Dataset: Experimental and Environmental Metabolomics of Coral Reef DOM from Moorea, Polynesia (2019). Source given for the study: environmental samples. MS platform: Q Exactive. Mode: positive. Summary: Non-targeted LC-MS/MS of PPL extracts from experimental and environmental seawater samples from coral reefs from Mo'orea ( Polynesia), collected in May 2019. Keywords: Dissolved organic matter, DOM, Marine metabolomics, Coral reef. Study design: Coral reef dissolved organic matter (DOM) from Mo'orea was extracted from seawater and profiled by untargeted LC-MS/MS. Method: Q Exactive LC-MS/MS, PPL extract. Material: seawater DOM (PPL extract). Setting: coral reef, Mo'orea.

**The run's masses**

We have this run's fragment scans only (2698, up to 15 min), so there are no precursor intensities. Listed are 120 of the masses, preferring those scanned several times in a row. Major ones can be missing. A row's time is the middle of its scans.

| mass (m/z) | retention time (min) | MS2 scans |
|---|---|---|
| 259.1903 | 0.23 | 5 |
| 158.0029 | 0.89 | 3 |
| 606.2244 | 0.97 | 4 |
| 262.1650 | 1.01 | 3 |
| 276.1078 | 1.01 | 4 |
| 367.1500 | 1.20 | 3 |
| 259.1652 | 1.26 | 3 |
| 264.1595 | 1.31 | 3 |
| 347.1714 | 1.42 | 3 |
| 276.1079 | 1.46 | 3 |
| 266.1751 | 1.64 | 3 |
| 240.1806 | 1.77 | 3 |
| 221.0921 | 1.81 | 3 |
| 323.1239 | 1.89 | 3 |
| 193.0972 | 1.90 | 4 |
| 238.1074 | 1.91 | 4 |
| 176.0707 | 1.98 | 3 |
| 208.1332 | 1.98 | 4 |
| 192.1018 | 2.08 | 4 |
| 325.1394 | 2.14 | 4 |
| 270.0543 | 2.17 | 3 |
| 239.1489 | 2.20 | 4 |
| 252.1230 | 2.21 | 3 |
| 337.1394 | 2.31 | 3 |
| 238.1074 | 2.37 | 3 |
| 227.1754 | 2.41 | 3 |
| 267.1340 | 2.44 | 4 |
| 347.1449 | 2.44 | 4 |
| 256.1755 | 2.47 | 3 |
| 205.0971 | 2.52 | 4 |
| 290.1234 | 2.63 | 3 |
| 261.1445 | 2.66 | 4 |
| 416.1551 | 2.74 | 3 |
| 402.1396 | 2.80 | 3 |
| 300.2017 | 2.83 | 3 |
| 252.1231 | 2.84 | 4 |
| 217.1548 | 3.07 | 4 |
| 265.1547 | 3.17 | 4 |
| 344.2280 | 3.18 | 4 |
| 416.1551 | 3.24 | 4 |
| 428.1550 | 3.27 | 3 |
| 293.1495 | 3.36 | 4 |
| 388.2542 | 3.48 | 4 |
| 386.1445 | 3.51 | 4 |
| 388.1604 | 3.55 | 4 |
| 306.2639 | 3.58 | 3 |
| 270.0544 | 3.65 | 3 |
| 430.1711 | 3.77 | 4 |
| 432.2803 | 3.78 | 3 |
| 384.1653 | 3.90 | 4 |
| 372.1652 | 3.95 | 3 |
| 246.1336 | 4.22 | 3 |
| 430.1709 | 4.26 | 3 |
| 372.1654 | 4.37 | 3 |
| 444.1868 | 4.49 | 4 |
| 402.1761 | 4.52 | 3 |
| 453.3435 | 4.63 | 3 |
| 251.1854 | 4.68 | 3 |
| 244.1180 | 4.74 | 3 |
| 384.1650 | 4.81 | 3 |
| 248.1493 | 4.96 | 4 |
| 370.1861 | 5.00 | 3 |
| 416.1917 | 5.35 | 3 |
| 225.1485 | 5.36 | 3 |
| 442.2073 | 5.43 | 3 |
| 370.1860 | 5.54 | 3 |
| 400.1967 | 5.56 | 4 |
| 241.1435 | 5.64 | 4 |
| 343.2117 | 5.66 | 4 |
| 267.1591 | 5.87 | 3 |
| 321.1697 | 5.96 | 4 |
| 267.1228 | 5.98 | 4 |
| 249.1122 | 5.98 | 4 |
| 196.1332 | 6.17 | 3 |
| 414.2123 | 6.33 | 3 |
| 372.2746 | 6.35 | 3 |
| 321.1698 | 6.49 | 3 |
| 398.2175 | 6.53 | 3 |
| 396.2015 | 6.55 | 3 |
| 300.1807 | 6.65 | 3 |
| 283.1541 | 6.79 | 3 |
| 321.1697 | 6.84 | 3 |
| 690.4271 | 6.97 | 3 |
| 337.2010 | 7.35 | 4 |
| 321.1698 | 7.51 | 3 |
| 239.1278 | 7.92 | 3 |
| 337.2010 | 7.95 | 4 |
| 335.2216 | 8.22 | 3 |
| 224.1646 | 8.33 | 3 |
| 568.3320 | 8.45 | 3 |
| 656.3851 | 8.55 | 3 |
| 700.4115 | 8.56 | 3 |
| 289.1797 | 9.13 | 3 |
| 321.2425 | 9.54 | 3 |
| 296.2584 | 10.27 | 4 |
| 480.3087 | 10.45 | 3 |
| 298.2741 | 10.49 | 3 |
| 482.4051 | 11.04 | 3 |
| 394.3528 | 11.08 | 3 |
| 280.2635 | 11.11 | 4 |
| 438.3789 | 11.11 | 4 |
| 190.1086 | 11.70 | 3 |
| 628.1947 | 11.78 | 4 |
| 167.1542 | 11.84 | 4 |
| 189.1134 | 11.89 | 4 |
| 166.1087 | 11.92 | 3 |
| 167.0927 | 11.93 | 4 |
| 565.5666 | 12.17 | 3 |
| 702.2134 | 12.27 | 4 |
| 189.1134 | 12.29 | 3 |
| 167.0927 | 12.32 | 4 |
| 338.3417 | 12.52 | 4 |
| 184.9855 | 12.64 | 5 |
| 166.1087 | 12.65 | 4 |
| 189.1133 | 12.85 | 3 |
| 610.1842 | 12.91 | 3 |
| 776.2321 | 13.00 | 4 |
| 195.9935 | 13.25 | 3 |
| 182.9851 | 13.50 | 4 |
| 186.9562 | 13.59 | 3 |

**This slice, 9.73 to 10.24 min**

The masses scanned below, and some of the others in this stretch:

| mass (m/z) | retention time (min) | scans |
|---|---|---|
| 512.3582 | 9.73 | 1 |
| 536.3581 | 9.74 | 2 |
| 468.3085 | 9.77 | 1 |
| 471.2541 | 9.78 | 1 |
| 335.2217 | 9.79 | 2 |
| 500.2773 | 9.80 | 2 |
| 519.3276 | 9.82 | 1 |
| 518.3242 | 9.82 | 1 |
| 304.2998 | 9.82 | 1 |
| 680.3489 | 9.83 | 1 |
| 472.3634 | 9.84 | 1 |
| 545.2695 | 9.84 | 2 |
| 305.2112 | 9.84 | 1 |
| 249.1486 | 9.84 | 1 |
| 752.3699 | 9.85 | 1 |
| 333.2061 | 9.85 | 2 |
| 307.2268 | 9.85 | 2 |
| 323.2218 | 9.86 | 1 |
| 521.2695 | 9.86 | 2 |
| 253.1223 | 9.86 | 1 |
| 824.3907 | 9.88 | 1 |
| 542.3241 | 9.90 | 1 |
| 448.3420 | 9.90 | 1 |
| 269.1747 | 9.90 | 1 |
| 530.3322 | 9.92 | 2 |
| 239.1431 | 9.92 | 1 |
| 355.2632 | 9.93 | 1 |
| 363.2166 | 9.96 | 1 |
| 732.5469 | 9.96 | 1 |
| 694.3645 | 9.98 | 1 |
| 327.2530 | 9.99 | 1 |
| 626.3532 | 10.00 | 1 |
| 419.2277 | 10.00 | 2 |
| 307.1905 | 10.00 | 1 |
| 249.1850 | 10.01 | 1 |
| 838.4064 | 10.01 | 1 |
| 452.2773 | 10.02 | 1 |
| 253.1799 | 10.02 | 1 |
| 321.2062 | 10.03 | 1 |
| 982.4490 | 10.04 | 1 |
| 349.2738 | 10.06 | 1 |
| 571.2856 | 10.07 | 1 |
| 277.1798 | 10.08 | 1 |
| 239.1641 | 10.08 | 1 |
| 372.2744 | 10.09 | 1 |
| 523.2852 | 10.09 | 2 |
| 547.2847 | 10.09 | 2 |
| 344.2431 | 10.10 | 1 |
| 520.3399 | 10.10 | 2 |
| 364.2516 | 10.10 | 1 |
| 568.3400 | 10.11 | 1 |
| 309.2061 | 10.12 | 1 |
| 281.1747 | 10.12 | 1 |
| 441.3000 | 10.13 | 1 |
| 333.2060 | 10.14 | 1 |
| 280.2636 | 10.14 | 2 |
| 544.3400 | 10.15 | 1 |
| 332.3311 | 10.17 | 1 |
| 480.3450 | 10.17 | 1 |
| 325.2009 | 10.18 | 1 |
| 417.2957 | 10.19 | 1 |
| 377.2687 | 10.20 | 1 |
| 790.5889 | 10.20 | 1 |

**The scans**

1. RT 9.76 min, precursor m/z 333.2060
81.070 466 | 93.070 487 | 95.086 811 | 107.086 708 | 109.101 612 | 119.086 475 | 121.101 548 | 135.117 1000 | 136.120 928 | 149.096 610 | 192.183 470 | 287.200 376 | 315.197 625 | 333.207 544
Ion formula C20H29O4+; adduct and structure open.
Fragment ions: 333.207 C20H29O4+ (precursor) | 315.197 C20H27O3+ loss of H2O | 287.200 C19H27O2+ loss of CH2O2 | 149.096 C10H13O+ | 135.117 C10H15+ | 119.086 C9H11+ | 109.101 C8H13+ | 107.086 C8H11+ | 95.086 C7H11+ | 93.070 C7H9+ | 81.070 C6H9+

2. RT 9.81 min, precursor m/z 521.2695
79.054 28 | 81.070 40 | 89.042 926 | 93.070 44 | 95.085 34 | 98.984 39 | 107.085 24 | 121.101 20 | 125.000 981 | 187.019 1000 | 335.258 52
Ranked ion formulas (unconfirmed): C25H46O7PS+ 0.09.

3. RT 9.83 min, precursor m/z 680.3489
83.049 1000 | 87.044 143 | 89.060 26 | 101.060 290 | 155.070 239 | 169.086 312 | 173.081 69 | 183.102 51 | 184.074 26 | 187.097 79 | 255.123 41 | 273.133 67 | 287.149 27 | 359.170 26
Ion C31H54NO15+, likely [M+NH4]+ of C31H50O15; structure open.
Fragment ions: 273.133 C13H21O6+ | 255.123 C13H19O5+ | 187.097 C9H15O4+ | 183.102 C10H15O3+ | 173.081 C8H13O4+ | 169.086 C9H13O3+ | 155.070 C8H11O3+ | 101.060 C5H9O2+ | 87.044 C4H7O2+ | 83.049 C5H7O+

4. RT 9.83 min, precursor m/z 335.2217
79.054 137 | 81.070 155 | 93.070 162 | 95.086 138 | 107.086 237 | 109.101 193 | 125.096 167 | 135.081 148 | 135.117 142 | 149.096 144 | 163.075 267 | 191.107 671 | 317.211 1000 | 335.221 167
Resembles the [M+H-2H2O]+ spectrum of FA 18:2;O3 (m/z 293.2111); the precursor differs by +C2H2O. Ion formula C20H31O4+. The formula is firmer than the structure.
Fragment ions: 335.221 C20H31O4+ (precursor) | 317.211 C20H29O3+ loss of H2O | 191.107 C12H15O2+ | 163.075 C10H11O2+ | 149.096 C10H13O+ | 135.117 C10H15+ | 135.081 C9H11O+ | 125.096 C8H13O+ | 109.101 C8H13+ | 107.086 C8H11+ | 95.086 C7H11+ | 93.070 C7H9+ | 81.070 C6H9+ | 79.054 C6H7+

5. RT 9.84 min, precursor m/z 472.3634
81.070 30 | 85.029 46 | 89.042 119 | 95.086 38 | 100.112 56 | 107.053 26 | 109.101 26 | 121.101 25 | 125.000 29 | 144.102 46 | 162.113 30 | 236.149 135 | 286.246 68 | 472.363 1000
Level 3: LDGTS 16:1 | C26H49NO6 | [M+H]+.
Fragment ions: 472.363 C26H50NO6+ (precursor) | 236.149 C10H22NO5+ | 162.113 C7H16NO3+ | 144.102 C7H14NO2+ | 109.101 C8H13+ | 100.112 C6H14N+ | 95.086 C7H11+ | 85.029 C4H5O2+ | 81.070 C6H9+

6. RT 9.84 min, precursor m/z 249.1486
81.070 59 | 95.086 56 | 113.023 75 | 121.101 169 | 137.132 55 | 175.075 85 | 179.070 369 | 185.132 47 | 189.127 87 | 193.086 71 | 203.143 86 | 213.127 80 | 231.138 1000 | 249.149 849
Ion C15H21O3+, likely [M+H]+ of C15H20O3; structure open.
Fragment ions: 249.149 C15H21O3+ (precursor) | 231.138 C15H19O2+ loss of H2O | 213.127 C15H17O+ loss of 2 H2O | 203.143 C14H19O+ loss of CH2O2 | 193.086 C11H13O3+ loss of C4H8 | 189.127 C13H17O+ loss of C2H4O2 | 185.132 C14H17+ loss of CH2O2 + H2O | 179.070 C10H11O3+ loss of C5H10 | 175.075 C11H11O2+ loss of C4H10O | 137.132 C10H17+ | 113.023 C5H5O3+ | 95.086 C7H11+ | 81.070 C6H9+

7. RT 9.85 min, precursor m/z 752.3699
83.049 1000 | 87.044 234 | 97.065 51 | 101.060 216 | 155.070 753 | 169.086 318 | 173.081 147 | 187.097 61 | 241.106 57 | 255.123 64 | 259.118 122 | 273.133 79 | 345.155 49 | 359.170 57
Ion C34H58NO17+, likely [M+NH4]+ of C34H54O17; structure open. Class: Carboxylic acids and derivatives.
Fragment ions: 359.170 C17H27O8+ | 345.155 C16H25O8+ | 273.133 C13H21O6+ | 259.118 C12H19O6+ | 255.123 C13H19O5+ | 241.106 C12H17O5+ | 187.097 C9H15O4+ | 173.081 C8H13O4+ | 169.086 C9H13O3+ | 155.070 C8H11O3+ | 101.060 C5H9O2+ | 97.065 C6H9O+ | 87.044 C4H7O2+ | 83.049 C5H7O+
Chance of each structure for C34H54O17 [M+NH4]+: 10% CCOC(=O)CC(C)OC(=O)CC(C)OC(=O)CC(C)OC(=O)CC(C)OC(=O)CC(C)OC(=O)CC(C)OC(=O)CC(C)OC(=O)CC(C)O (in silico) | 90% other

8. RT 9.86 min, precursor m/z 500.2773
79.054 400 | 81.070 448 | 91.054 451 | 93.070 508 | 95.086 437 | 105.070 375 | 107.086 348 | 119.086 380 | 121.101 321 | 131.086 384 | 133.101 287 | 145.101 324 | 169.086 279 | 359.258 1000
Level 3: LPE 20:5 | C25H42NO7P | [M+H]+.
Fragment ions: 359.258 C23H35O3+ | 169.086 C9H13O3+ | 145.101 C11H13+ | 133.101 C10H13+ | 131.086 C10H11+ | 119.086 C9H11+ | 107.086 C8H11+ | 105.070 C8H9+ | 95.086 C7H11+ | 93.070 C7H9+ | 91.054 C7H7+ | 81.070 C6H9+ | 79.054 C6H7+

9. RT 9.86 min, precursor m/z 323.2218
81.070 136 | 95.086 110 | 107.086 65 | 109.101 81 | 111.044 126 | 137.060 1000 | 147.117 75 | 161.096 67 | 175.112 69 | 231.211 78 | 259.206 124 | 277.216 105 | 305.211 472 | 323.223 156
Ion C19H31O4+, likely [M+H]+ of C19H30O4; structure open.
Fragment ions: 323.223 C19H31O4+ (precursor) | 305.211 C19H29O3+ loss of H2O | 277.216 C18H29O2+ loss of CH2O2 | 259.206 C18H27O+ loss of CH2O2 + H2O | 231.211 C17H27+ loss of C2H4O4 | 175.112 C12H15O+ | 161.096 C11H13O+ | 147.117 C11H15+ | 137.060 C8H9O2+ | 111.044 C6H7O2+ | 109.101 C8H13+ | 107.086 C8H11+ | 95.086 C7H11+ | 81.070 C6H9+

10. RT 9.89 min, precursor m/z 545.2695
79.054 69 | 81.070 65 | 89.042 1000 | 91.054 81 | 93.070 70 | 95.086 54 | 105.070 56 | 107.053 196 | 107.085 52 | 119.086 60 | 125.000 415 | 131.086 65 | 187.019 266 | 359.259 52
Small ions: 131.086 C10H11+, 119.086 C9H11+, 107.085 C8H11+, 105.070 C8H9+, 95.086 C7H11+, 93.070 C7H9+, 91.054 C7H7+, 81.070 C6H9+, 79.054 C6H7+. Ranked ion formulas (unconfirmed): C27H46O7PS+ 0.13.

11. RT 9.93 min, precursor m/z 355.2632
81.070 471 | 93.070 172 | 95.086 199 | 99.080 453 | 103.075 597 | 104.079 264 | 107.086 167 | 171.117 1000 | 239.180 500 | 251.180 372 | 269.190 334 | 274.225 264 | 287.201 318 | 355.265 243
Tentative composition C24H35O2+.
Fragment ions: 355.265 C24H35O2+ (precursor) | 287.201 C19H27O2+ loss of C5H8 | 269.190 C19H25O+ loss of C5H10O | 251.180 C19H23+ | 239.180 C18H23+ | 171.117 C13H15+ | 107.086 C8H11+ | 103.075 C5H11O2+ | 99.080 C6H11O+ | 95.086 C7H11+ | 93.070 C7H9+ | 81.070 C6H9+

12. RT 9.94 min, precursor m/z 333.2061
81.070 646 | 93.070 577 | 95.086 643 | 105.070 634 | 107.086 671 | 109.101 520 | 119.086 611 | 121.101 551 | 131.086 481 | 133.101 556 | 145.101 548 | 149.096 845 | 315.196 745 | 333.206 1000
Ion formula C20H29O4+; adduct and structure open.
Fragment ions: 333.206 C20H29O4+ (precursor) | 315.196 C20H27O3+ loss of H2O | 149.096 C10H13O+ | 145.101 C11H13+ | 133.101 C10H13+ | 131.086 C10H11+ | 119.086 C9H11+ | 109.101 C8H13+ | 107.086 C8H11+ | 105.070 C8H9+ | 95.086 C7H11+ | 93.070 C7H9+ | 81.070 C6H9+

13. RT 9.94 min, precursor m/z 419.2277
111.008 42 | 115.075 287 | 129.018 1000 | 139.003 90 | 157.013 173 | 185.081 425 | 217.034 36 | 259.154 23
[M+H]+ of C20H34O9; a weak lead is CCCCOC(=O)COC(=O)CC(O)(CC(=O)OCCCC)C(=O)OCCCC or something close to it. Class: Carboxylic acids and derivatives.
Fragment ions: 185.081 C9H13O4+ | 157.013 C6H5O5+ | 129.018 C5H5O4+ | 115.075 C6H11O2+ | 111.008 C5H3O3+

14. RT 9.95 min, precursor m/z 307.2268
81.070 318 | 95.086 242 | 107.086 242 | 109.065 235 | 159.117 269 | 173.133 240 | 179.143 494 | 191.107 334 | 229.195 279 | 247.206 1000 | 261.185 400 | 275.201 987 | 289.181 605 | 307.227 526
Ion formula C19H31O3+; adduct and structure open.
Fragment ions: 307.227 C19H31O3+ (precursor) | 275.201 C18H27O2+ loss of CH4O | 261.185 C17H25O2+ loss of C2H6O | 247.206 C17H27O+ loss of C2H4O2 | 229.195 C17H25+ loss of C2H6O3 | 191.107 C12H15O2+ | 179.143 C12H19O+ | 173.133 C13H17+ | 159.117 C12H15+ | 109.065 C7H9O+ | 107.086 C8H11+ | 95.086 C7H11+ | 81.070 C6H9+

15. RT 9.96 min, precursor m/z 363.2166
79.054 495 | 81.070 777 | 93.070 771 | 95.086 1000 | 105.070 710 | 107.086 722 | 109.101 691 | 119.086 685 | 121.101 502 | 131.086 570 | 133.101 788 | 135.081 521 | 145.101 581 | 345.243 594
Ion formula C21H31O5+; adduct and structure open.
Fragment ions: 145.101 C11H13+ | 135.081 C9H11O+ | 133.101 C10H13+ | 131.086 C10H11+ | 119.086 C9H11+ | 109.101 C8H13+ | 107.086 C8H11+ | 105.070 C8H9+ | 95.086 C7H11+ | 93.070 C7H9+ | 81.070 C6H9+ | 79.054 C6H7+

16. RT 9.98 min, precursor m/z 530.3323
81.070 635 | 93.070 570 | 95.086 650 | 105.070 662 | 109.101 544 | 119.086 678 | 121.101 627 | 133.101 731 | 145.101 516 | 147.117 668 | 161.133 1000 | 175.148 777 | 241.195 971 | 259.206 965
Level 3: related to the [M+NH4]+ ion of a known compound, C=C1C(OC2OC(CO)C(O)C(O)C2O)CC2C(C)(C)C(O)CCC2(C)C1CCC(C)=CCO, with +CO (+27.9949 Da). That gives C27H44O9 ([M+NH4]+). The formula is firmer than the structure.
Fragment ions: 241.195 C18H25+ | 175.148 C13H19+ | 161.133 C12H17+ | 147.117 C11H15+ | 145.101 C11H13+ | 133.101 C10H13+ | 119.086 C9H11+ | 109.101 C8H13+ | 105.070 C8H9+ | 95.086 C7H11+ | 93.070 C7H9+ | 81.070 C6H9+

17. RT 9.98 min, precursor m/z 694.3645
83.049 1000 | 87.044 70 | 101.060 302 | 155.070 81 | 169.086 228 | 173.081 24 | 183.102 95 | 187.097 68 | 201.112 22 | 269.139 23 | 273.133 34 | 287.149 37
Ion C32H56NO15+, likely [M+NH4]+ of C32H52O15; structure open. Class: Carboxylic acids and derivatives.
Fragment ions: 187.097 C9H15O4+ | 183.102 C10H15O3+ | 169.086 C9H13O3+ | 155.070 C8H11O3+ | 101.060 C5H9O2+ | 87.044 C4H7O2+ | 83.049 C5H7O+

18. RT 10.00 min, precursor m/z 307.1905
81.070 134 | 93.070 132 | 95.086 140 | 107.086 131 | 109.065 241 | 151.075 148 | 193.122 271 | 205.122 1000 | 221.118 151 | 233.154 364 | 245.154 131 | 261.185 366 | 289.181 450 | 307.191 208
Ion formula C18H27O4+; adduct and structure open.
Fragment ions: 307.191 C18H27O4+ (precursor) | 289.181 C18H25O3+ loss of H2O | 261.185 C17H25O2+ loss of CH2O2 | 245.154 C16H21O2+ loss of C2H6O2 | 233.154 C15H21O2+ loss of C3H6O2 | 221.118 C13H17O3+ loss of C5H10O | 205.122 C13H17O2+ | 193.122 C12H17O2+ | 151.075 C9H11O2+ | 109.065 C7H9O+ | 107.086 C8H11+ | 95.086 C7H11+ | 93.070 C7H9+ | 81.070 C6H9+

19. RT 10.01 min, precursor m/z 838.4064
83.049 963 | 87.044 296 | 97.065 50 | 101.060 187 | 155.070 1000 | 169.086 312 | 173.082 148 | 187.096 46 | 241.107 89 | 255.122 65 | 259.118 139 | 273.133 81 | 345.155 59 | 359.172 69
Ion C38H64NO19+, likely [M+NH4]+ of C38H60O19; structure open.
Fragment ions: 345.155 C16H25O8+ | 273.133 C13H21O6+ | 259.118 C12H19O6+ | 255.122 C13H19O5+ | 241.107 C12H17O5+ | 187.096 C9H15O4+ | 173.082 C8H13O4+ | 169.086 C9H13O3+ | 155.070 C8H11O3+ | 101.060 C5H9O2+ | 97.065 C6H9O+ | 87.044 C4H7O2+ | 83.049 C5H7O+

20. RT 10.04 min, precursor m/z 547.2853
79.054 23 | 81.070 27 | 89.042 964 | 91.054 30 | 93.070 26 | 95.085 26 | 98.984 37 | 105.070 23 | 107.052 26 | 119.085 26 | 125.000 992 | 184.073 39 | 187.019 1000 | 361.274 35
Ranked ion formulas (unconfirmed): C27H48O7PS+ 0.13.

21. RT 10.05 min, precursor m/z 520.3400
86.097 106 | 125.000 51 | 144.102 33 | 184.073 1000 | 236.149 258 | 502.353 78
Ion C26H51NO7P+, likely [M+H]+ of C26H50NO7P; structure open. Class: Glycerophospholipids.
Fragment ions: 184.073 C5H15NO4P+ | 125.000 C2H6O4P+ | 86.097 C5H12N+

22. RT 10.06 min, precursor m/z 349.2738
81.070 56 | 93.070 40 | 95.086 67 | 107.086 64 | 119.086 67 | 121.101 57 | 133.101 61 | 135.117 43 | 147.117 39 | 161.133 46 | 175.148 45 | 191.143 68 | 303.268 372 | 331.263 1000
Ion formula C22H37O3+; adduct and structure open.
Fragment ions: 331.263 C22H35O2+ loss of H2O | 303.268 C21H35O+ loss of CH2O2 | 191.143 C13H19O+ | 175.148 C13H19+ | 161.133 C12H17+ | 135.117 C10H15+ | 133.101 C10H13+ | 119.086 C9H11+ | 107.086 C8H11+ | 95.086 C7H11+ | 93.070 C7H9+ | 81.070 C6H9+

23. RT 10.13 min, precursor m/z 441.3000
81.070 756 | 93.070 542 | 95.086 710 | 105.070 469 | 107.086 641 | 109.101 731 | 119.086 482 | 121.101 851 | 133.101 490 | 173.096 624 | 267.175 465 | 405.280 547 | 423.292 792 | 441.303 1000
Mass differences fit 2 H2O to 405.280. Small ions: 133.101 C10H13+, 119.086 C9H11+, 109.101 C8H13+, 107.086 C8H11+, 105.070 C8H9+, 95.086 C7H11+, 93.070 C7H9+, 81.070 C6H9+.

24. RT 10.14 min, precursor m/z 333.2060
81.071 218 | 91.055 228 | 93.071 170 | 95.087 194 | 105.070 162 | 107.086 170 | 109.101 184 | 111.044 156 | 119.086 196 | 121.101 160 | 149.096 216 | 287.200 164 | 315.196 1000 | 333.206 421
Ion C20H29O4+, likely [M+H]+ of C20H28O4; structure open.
Fragment ions: 333.206 C20H29O4+ (precursor) | 315.196 C20H27O3+ loss of H2O | 287.200 C19H27O2+ loss of CH2O2 | 149.096 C10H13O+ | 119.086 C9H11+ | 111.044 C6H7O2+ | 109.101 C8H13+ | 107.086 C8H11+ | 105.070 C8H9+

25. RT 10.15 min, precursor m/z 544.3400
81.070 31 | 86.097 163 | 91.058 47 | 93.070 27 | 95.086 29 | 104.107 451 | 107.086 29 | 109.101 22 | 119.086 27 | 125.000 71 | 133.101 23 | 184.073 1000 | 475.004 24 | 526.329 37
Level 3: LPC 20:4 | C28H50NO7P | [M+H]+.
Fragment ions: 184.073 C5H15NO4P+ | 125.000 C2H6O4P+ | 104.107 C5H14NO+ | 86.097 C5H12N+

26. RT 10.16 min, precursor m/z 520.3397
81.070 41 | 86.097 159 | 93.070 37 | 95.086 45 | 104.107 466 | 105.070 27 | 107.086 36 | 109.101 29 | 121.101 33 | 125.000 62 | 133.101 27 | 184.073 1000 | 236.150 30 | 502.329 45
lysophosphatidylcholine; LPC 18:2; C26H50NO7P; [M+H]+.
Fragment ions: 502.329 C26H49NO6P+ loss of H2O | 184.073 C5H15NO4P+ | 125.000 C2H6O4P+ | 104.107 C5H14NO+ | 95.086 C7H11+ | 86.097 C5H12N+ | 81.070 C6H9+

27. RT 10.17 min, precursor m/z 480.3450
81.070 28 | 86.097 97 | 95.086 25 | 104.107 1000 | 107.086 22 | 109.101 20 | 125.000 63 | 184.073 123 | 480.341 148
Likely the lipid LPC O-16:1 (C24H50NO6P, [M+H]+).
Fragment ions: 480.341 C24H51NO6P+ (precursor) | 184.073 C5H15NO4P+ | 125.000 C2H6O4P+ | 104.107 C5H14NO+ | 86.097 C5H12N+

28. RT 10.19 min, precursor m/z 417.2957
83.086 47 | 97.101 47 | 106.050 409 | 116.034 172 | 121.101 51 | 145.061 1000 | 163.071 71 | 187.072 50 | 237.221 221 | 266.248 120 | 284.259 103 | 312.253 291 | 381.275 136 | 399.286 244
Ion C21H41N2O6+, likely [M+H]+ of C21H40N2O6; structure open. Class: Carboxylic acids and derivatives.
Fragment ions: 399.286 C21H39N2O5+ loss of H2O | 381.275 C21H37N2O4+ loss of 2 H2O | 312.253 C18H34NO3+ | 284.259 C17H34NO2+ | 266.248 C17H32NO+ | 237.221 C16H29O+ | 187.072 C7H11N2O4+ | 163.071 C5H11N2O4+ | 145.061 C5H9N2O3+ | 116.034 C4H6NO3+ | 106.050 C3H8NO3+ | 97.101 C7H13+ | 83.086 C6H11+
Chance of each structure for C21H40N2O6 [M+H]+: 15% CCCCCCCCCCCCCC(O)CC(=O)NCC(=O)NC(CO)C(=O)O (in silico) | 6% CC(C)CCCCCCCCCCC(O)CC(=O)NCC(=O)NC(CO)C(=O)O (in silico) | 79% other

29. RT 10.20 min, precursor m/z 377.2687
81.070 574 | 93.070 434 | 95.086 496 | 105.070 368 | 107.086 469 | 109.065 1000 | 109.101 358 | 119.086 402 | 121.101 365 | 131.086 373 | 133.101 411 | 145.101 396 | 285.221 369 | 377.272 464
Tentatively the lipid MG 20:5 (C23H36O4, [M+H]+).
Fragment ions: 377.272 C23H37O4+ (precursor) | 285.221 C20H29O+ loss of C3H8O3 | 145.101 C11H13+ | 133.101 C10H13+ | 131.086 C10H11+ | 119.086 C9H11+ | 109.101 C8H13+ | 109.065 C7H9O+ | 107.086 C8H11+ | 105.070 C8H9+ | 95.086 C7H11+ | 93.070 C7H9+ | 81.070 C6H9+

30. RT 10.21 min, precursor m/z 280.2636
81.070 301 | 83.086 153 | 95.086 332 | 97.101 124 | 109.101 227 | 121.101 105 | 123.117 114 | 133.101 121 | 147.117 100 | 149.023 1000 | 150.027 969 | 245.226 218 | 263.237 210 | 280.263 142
Tentative composition C18H34NO+.

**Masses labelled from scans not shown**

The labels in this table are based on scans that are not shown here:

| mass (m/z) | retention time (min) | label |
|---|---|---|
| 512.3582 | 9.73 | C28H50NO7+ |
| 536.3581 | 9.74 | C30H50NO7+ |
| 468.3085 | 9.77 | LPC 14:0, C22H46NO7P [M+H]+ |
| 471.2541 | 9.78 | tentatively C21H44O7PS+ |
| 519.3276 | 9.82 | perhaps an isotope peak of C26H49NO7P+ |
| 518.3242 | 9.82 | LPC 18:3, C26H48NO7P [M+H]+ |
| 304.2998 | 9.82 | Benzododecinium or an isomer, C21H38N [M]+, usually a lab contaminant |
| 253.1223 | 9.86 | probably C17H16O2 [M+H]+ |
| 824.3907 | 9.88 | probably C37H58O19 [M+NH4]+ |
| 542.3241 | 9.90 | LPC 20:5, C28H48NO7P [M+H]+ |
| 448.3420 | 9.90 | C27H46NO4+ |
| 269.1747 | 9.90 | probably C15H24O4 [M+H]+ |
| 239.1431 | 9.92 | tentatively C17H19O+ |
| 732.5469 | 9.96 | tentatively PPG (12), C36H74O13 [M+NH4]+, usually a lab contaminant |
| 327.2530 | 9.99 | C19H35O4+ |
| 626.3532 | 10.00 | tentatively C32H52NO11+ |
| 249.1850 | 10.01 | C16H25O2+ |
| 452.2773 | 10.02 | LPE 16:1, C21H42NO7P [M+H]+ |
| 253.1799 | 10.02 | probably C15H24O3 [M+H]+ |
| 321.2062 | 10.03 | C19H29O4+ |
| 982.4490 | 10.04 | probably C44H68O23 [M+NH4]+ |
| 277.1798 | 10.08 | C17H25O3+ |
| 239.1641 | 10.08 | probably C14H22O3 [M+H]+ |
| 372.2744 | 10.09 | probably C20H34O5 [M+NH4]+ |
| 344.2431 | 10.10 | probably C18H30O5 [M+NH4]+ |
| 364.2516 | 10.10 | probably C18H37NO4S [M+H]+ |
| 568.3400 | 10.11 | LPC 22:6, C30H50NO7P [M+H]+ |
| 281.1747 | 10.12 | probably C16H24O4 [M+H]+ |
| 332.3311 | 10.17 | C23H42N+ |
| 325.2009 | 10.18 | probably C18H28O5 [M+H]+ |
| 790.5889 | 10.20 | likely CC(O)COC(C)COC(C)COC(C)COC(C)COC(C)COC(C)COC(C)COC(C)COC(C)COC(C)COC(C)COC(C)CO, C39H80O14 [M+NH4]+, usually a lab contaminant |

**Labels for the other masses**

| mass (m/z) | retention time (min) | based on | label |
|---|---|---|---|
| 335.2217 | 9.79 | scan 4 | C20H31O4+ |
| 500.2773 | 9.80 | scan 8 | LPE 20:5, C25H42NO7P [M+H]+ |
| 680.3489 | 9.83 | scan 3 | probably C31H50O15 [M+NH4]+ |
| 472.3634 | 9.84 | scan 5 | LDGTS 16:1, C26H49NO6 [M+H]+ |
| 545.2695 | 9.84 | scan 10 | not assigned |
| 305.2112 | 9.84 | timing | probably [M+H-H2O]+ of the molecule that gives 323.2218 (C19H30O4) |
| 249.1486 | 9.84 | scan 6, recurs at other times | probably C15H20O3 [M+H]+ (perhaps background, or a peak's tail) |
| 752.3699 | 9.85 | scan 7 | probably C34H54O17 [M+NH4]+ |
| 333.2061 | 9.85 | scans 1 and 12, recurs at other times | C20H29O4+ (perhaps background, or a peak's tail) |
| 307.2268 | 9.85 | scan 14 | C19H31O3+ |
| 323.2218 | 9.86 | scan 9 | probably C19H30O4 [M+H]+ |
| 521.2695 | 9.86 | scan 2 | not assigned |
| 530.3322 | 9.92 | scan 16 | probably C27H44O9 [M+NH4]+ |
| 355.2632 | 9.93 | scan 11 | tentatively C24H35O2+ |
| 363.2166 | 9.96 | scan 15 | C21H31O5+ |
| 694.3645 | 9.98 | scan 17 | probably C32H52O15 [M+NH4]+ |
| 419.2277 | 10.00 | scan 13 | tentatively CCCCOC(=O)COC(=O)CC(O)(CC(=O)OCCCC)C(=O)OCCCC or an isomer, C20H34O9 [M+H]+, usually a lab contaminant |
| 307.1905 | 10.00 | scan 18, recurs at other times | C18H27O4+ (perhaps background, or a peak's tail) |
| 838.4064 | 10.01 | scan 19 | probably C38H60O19 [M+NH4]+ |
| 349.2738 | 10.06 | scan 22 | C22H37O3+ |
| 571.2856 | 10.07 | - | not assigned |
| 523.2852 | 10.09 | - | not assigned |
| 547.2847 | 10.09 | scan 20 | not assigned |
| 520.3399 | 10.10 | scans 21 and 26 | LPC 18:2, C26H50NO7P [M+H]+ |
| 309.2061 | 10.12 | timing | probably [M+H-H2O]+ of the molecule that gives 344.2431 (C18H30O5) |
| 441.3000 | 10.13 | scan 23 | not assigned |
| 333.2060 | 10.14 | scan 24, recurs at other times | probably C20H28O4 [M+H]+ (perhaps background, or a peak's tail) |
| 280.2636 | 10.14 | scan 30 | tentatively C18H34NO+ |
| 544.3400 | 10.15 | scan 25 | LPC 20:4, C28H50NO7P [M+H]+ |
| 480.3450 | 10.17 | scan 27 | likely LPC O-16:1, C24H50NO6P [M+H]+ |
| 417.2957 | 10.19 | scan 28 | probably C21H40N2O6 [M+H]+ |
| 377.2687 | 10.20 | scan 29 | tentatively MG 20:5, C23H36O4 [M+H]+ |

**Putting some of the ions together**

- At 9.86 min, 2 masses probably come from one molecule, C19H30O4: 323.2218 [M+H]+ and 305.2112 [M+H-H2O]+.
- At 10.10 min, 2 masses probably come from one molecule, C18H30O5: 344.2431 [M+NH4]+ and 309.2061 [M+H-H2O]+.